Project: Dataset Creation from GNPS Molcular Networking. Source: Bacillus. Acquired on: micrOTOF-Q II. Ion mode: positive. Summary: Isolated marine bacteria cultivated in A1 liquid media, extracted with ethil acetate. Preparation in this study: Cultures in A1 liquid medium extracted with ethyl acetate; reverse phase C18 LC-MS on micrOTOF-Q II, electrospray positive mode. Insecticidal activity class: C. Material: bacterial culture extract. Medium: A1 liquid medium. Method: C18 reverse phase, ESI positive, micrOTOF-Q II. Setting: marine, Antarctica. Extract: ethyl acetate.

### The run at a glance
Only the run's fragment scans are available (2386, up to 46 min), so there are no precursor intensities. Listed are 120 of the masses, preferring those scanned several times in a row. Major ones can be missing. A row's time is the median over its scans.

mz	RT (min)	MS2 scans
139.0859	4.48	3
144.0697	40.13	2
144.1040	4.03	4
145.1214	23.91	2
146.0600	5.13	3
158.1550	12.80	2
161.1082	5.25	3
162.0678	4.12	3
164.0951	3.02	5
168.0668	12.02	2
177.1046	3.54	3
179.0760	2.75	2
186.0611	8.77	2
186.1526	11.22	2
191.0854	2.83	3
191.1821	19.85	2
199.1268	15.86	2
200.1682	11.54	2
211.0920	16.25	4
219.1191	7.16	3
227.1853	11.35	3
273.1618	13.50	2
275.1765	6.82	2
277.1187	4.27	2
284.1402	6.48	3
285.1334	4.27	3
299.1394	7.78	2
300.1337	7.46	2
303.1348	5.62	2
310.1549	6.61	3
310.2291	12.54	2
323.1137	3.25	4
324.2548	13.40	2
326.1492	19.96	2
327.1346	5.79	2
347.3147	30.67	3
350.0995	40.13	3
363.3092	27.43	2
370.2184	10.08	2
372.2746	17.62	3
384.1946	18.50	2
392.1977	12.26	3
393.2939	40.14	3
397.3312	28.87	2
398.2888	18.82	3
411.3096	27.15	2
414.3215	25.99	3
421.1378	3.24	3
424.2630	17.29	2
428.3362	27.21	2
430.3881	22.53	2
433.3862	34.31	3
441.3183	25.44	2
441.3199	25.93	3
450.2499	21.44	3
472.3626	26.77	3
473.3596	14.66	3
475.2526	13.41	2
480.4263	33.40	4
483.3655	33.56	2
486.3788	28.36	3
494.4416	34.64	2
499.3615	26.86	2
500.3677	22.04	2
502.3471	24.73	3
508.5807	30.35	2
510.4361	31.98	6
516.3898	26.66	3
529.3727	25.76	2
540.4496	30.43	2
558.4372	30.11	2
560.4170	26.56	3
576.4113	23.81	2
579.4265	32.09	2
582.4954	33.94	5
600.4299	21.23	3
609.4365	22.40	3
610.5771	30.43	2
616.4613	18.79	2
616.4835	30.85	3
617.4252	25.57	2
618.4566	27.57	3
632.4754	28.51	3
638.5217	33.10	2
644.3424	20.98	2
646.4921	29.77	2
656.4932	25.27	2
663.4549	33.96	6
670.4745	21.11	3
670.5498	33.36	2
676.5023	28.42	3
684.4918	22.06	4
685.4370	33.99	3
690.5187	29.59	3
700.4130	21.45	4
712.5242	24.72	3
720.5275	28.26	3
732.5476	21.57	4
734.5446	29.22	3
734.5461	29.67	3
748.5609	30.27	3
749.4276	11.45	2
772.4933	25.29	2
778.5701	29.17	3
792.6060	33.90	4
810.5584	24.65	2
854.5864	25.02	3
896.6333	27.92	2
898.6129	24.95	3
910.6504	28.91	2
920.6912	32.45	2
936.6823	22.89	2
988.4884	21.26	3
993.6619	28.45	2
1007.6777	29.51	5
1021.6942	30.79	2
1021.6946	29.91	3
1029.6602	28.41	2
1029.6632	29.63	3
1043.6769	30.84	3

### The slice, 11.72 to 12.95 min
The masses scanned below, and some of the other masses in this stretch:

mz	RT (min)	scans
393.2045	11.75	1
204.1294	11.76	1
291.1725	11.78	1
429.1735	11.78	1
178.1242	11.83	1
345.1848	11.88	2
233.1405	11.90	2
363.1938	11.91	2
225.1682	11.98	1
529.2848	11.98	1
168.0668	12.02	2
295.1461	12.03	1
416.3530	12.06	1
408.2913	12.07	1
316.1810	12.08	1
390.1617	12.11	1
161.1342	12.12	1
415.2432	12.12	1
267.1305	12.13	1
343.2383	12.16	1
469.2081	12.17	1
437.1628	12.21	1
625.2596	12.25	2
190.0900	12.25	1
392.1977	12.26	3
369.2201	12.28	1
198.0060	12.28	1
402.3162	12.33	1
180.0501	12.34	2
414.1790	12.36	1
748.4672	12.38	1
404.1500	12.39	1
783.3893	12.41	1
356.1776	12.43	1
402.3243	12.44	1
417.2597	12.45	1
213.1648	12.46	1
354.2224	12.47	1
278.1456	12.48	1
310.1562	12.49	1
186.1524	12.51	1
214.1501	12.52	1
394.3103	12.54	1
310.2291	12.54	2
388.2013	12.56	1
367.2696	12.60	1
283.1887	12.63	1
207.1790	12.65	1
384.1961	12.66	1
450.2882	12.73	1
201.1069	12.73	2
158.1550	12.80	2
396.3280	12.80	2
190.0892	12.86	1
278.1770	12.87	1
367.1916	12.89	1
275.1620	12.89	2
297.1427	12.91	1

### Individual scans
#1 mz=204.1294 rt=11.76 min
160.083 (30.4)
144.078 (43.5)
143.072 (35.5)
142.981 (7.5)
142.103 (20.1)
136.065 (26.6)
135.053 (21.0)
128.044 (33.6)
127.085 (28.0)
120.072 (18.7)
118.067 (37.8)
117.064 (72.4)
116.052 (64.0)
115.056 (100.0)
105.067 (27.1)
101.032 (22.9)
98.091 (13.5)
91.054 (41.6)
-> Precursor loses C5H8 to 136.065.

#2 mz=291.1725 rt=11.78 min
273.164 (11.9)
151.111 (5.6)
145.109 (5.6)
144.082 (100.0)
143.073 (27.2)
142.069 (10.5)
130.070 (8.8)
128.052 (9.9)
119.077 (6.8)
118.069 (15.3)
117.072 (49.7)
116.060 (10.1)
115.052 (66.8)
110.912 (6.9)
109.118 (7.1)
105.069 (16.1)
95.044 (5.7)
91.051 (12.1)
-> Formula candidates: C13H27N2O3S+, score 0.64. Top candidate: [M+H]+ of C13H26N2O3S. Assuming C13H27N2O3S+: assigned product ions: 273.164 C13H25N2O2S+, 151.111 C10H15O+, 142.069 C7H12NS+, 128.052 C6H10NS+, 118.069 C5H12NS+, 117.072 C6H13S+, 115.052 C9H7+, 105.069 C8H9+, 91.051 C2H7N2O2+.

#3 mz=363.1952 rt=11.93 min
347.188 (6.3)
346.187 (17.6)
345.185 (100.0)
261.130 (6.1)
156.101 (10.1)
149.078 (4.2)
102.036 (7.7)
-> Precursor loses H2O to 345.185. Formula candidates: C16H31N2O5S+, score 0.25.

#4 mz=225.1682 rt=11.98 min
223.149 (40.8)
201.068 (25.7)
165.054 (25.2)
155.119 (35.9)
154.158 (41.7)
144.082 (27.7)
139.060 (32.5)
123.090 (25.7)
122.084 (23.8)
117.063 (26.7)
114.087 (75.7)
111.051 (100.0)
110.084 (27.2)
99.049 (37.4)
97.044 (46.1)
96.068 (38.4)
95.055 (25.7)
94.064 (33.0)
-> Low-mass fragments fit 154.158 C10H20N+.

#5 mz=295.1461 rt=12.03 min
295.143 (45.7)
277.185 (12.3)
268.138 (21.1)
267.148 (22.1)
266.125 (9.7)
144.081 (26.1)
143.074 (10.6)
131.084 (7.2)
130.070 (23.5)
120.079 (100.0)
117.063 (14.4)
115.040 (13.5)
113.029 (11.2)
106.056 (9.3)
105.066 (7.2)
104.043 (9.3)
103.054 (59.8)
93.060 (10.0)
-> Precursor loses CO to 267.148.

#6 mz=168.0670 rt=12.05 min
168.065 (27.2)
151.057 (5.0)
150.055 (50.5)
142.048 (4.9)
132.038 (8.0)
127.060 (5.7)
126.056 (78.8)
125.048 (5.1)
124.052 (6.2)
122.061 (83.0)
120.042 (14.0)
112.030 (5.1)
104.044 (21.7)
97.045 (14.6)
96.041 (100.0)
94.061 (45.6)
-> Best ion formula, uncertain: C8H10NO3+.
Fragment ions:
- 122.061 C7H8NO+
- 126.056 C6H8NO2+
- 142.048 C6H8NO3+
- 150.055 C8H8NO2+
- 168.065 C8H10NO3+ precursor

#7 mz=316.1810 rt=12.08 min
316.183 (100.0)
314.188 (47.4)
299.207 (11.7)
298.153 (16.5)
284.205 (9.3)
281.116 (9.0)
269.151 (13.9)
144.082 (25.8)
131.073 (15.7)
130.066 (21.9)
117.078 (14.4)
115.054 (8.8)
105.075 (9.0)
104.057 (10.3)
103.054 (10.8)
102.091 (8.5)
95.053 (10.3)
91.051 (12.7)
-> Not annotated.

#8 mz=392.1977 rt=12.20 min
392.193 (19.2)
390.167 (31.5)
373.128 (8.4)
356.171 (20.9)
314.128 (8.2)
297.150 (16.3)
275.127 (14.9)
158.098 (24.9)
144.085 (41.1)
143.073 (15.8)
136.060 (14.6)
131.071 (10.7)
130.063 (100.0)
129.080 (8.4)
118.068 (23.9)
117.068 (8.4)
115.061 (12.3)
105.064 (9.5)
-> Precursor loses 2 H2O to 356.171. Low-mass fragments fit 105.064 C3H9N2O2+.

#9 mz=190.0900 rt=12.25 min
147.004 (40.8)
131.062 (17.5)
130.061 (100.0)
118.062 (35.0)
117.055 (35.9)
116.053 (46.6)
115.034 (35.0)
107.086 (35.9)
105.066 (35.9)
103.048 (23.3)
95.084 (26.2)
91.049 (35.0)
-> Low-mass fragments fit 103.048 C3H7N2O2+.

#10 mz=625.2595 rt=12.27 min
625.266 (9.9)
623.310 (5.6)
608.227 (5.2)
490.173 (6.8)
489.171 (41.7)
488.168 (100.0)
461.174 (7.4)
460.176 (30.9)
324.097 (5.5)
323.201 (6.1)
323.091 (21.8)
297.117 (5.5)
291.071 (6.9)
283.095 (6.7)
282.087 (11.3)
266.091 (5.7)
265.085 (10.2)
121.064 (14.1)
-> Ion C36H37N2O8+, likely [M+H]+ of C36H36N2O8; structure open.
Chance of each structure for C36H36N2O8 [M+H]+:
- 11% Cannabisin D, COc1cc(C2c3cc(O)c(OC)cc3C=C(C(=O)NCCc3ccc(O)cc3)C2C(=O)NCCc2ccc(O)cc2)ccc1O
- 5% COc1cc(C2c3cc(O)c(OC)cc3C(=CC(=O)NCCc3ccc(O)cc3)C2C(=O)NCCc2ccc(O)cc2)ccc1O
- 3% Grossamide or its isomer, COc1cc(C2Oc3c(OC)cc(C=CC(=O)NCCc4ccc(O)cc4)cc3C2C(=O)NCCc2ccc(O)cc2)ccc1O
- 3% COc1cc(C=C(C(=O)NCCc2ccc(O)cc2)C(=Cc2ccc(O)c(OC)c2)C(=O)NCCc2ccc(O)cc2)ccc1O
- 78% none of these
Fragment ions:
- 121.064 C8H9O+
- 265.085 C17H13O3+
- 283.095 C17H15O4+
- 323.091 C19H15O5+
- 323.201 C22H27O2+
- 460.176 C27H26NO6+
- 461.174 C31H25O4+
- 488.168 C28H26NO7+
- 608.227 C36H34NO8+

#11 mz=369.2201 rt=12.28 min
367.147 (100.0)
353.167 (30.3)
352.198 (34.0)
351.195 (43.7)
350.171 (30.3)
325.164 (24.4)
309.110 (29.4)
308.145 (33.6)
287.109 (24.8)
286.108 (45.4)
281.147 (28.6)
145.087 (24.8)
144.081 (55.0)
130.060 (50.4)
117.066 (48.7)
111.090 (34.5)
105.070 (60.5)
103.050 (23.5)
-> No annotation.

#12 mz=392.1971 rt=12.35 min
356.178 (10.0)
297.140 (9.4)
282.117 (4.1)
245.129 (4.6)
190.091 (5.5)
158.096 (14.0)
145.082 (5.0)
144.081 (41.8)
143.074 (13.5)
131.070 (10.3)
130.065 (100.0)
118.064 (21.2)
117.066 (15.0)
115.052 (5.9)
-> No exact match. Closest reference: 3-(1H-indol-3-yl)-2-[4-(1H-indol-3-yl)butanamido]propanoic acid, O=C(CCCc1c[nH]c2ccccc12)NC(Cc1c[nH]c2ccccc12)C(=O)O ([M+H]+ 390.1812), shifted by +2.0157 (+H2). So [M+H]+ of C23H25N3O3. The formula is firmer than the structure.
Fragment ions:
- 117.066 C4H9N2O2+
- 118.064 C8H8N+
- 130.065 C9H8N+
- 144.081 C10H10N+
- 158.096 C11H12N+

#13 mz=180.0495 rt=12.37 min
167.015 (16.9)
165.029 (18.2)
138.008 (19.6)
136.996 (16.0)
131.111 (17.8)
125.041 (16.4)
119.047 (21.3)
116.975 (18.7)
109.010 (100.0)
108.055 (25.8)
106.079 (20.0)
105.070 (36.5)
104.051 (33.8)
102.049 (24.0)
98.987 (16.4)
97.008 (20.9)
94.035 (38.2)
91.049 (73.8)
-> No annotation.

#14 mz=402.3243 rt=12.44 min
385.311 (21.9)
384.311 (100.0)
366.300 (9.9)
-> Best ion formula, uncertain: C22H44NO5+.
Fragment ions:
- 366.300 C22H40NO3+
- 384.311 C22H42NO4+

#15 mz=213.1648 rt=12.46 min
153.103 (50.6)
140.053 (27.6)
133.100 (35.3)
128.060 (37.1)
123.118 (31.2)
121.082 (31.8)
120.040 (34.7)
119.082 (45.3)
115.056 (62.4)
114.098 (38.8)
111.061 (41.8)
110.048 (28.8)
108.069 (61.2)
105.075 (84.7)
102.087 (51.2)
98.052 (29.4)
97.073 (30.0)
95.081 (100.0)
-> Not annotated.

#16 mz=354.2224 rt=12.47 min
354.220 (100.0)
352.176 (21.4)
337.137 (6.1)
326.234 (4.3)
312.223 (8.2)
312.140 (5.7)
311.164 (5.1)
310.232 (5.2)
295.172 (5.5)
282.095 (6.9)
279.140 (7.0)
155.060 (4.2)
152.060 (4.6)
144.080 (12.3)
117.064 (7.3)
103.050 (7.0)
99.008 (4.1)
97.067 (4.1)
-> Precursor loses CO2 to 310.232. Low-mass fragments fit 99.008 C4H3O3+.

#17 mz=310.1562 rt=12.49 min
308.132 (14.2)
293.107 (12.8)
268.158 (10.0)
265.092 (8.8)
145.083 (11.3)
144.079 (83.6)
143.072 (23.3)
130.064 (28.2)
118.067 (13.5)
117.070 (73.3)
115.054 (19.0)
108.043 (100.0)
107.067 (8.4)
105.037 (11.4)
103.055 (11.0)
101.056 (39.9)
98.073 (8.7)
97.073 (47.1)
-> Best ion formula, uncertain: C18H20N3O2+.
Fragment ions:
- 103.055 C8H7+
- 108.043 C6H6NO+
- 115.054 C9H7+
- 117.070 C9H9+
- 130.064 C9H8N+
- 144.079 C10H10N+

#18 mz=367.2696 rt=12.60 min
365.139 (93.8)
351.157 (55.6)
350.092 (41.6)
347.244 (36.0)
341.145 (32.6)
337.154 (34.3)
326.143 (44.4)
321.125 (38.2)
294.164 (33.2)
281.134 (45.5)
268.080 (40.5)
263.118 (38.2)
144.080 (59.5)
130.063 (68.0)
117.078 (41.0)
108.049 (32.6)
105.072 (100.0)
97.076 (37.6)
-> Low-mass fragments fit 97.076 C5H9N2+.

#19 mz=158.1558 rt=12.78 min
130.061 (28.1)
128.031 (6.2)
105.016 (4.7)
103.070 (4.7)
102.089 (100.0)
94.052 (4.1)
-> Ion C9H20NO+, likely [M+H]+ of C9H19NO; structure open. A better scan would help confirm this.
Fragment ions:
- 102.089 C5H12NO+

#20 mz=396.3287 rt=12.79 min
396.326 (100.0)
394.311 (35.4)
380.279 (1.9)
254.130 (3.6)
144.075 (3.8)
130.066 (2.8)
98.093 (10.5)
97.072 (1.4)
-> The ion is C27H42NO+. A better scan would help confirm this.

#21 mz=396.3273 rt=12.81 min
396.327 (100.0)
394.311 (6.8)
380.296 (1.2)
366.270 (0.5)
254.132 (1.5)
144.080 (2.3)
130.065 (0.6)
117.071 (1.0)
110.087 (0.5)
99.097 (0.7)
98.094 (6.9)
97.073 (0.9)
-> The ion is C27H42NO+. A better scan would help confirm this.

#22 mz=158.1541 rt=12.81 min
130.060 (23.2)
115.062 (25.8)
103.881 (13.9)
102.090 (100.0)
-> Ion C9H20NO+, likely [M+H]+ of C9H19NO; structure open.
Fragment ions:
- 102.090 C5H12NO+

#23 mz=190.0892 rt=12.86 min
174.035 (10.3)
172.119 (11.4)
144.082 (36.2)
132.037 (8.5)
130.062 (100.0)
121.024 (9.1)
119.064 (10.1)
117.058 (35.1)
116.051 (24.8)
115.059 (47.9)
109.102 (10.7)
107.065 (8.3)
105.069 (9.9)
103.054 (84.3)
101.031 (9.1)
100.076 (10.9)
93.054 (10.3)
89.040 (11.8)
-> Precursor loses CH2O2 to 144.082. Low-mass fragments fit 109.102 C8H13+.

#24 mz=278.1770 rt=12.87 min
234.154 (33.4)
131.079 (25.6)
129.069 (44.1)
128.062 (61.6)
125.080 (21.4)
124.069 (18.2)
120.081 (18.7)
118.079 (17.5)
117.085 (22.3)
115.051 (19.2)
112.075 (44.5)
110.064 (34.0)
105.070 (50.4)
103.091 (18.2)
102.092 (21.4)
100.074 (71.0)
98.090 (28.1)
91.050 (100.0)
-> Best ion formula, uncertain: C16H24NO3+.

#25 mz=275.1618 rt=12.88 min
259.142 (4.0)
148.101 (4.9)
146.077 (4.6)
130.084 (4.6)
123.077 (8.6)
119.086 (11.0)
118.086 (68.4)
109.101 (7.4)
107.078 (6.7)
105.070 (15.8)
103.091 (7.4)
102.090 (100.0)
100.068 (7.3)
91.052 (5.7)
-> Ion C12H23N2O5+, likely [M+H]+ of C12H22N2O5; structure open. Likely class: Carboxylic acids and derivatives.
Fragment ions:
- 91.052 C7H7+
- 102.090 C5H12NO+
- 105.070 C8H9+
- 109.101 C8H13+
- 118.086 C5H12NO2+
- 123.077 C3H11N2O3+
- 130.084 C6H12NO2+

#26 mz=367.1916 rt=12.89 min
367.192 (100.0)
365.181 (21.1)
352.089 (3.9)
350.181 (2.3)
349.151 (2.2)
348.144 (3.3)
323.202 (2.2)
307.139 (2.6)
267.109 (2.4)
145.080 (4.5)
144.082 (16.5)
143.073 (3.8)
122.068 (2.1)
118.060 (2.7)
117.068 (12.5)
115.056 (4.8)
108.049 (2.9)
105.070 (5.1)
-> Precursor loses CO2 to 323.202.

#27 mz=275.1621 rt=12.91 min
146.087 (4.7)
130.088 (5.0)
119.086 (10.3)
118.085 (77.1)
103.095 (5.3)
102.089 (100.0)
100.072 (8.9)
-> Ion C12H23N2O5+, likely [M+H]+ of C12H22N2O5; structure open. Likely class: Carboxylic acids and derivatives.
Fragment ions:
- 102.089 C5H12NO+
- 118.085 C5H12NO2+

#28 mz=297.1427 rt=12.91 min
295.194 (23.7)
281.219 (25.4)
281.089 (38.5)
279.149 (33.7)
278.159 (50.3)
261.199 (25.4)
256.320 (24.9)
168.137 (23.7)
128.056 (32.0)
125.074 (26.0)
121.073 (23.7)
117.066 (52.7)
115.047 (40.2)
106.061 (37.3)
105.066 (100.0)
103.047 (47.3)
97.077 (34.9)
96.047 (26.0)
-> Elutes with scan 25, and together they fit one molecule, C12H22N2O5, as [M+H]+ there and [M+Na]+ here. That would make the ion C12H22N2NaO5+.

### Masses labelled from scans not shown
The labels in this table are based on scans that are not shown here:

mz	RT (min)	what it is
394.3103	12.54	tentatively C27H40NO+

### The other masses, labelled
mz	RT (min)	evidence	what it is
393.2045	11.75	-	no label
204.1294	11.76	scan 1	no label
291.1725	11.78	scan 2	no label
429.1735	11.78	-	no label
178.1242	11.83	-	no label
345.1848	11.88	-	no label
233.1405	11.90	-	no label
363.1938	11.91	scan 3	no label
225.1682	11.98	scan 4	no label
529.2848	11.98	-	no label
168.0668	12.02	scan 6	tentatively C8H10NO3+
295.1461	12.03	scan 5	no label
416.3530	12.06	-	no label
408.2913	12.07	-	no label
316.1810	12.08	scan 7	no label
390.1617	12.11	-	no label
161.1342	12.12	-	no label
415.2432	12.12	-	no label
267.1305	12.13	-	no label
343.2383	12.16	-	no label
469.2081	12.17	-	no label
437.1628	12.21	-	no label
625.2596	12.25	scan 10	probably C36H36N2O8 [M+H]+
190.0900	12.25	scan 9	no label
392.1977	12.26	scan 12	probably C23H25N3O3 [M+H]+
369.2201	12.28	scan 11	no label
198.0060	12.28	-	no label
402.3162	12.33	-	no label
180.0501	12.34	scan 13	no label
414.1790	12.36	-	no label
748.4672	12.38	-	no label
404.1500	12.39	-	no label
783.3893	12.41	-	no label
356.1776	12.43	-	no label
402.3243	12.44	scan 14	tentatively C22H44NO5+
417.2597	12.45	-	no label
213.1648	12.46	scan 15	no label
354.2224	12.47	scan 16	no label
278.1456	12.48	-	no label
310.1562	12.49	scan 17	tentatively C18H20N3O2+
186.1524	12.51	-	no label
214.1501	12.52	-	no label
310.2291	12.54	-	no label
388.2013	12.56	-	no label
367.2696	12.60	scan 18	no label
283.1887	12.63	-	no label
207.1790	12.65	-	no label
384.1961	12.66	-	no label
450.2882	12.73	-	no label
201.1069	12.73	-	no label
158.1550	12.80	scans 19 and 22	probably C9H19NO [M+H]+
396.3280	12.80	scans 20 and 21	probably C27H42NO+
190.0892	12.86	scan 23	no label
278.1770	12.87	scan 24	tentatively C16H24NO3+
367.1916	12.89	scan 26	no label
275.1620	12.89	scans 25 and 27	probably C12H22N2O5 [M+H]+
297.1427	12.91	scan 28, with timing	probably [M+Na]+ of the molecule that gives 275.1620 (C12H22N2O5)

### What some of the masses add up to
- At 12.89 min, 2 masses probably come from one molecule, C12H22N2O5: 275.1620 [M+H]+ and 297.1427 [M+Na]+.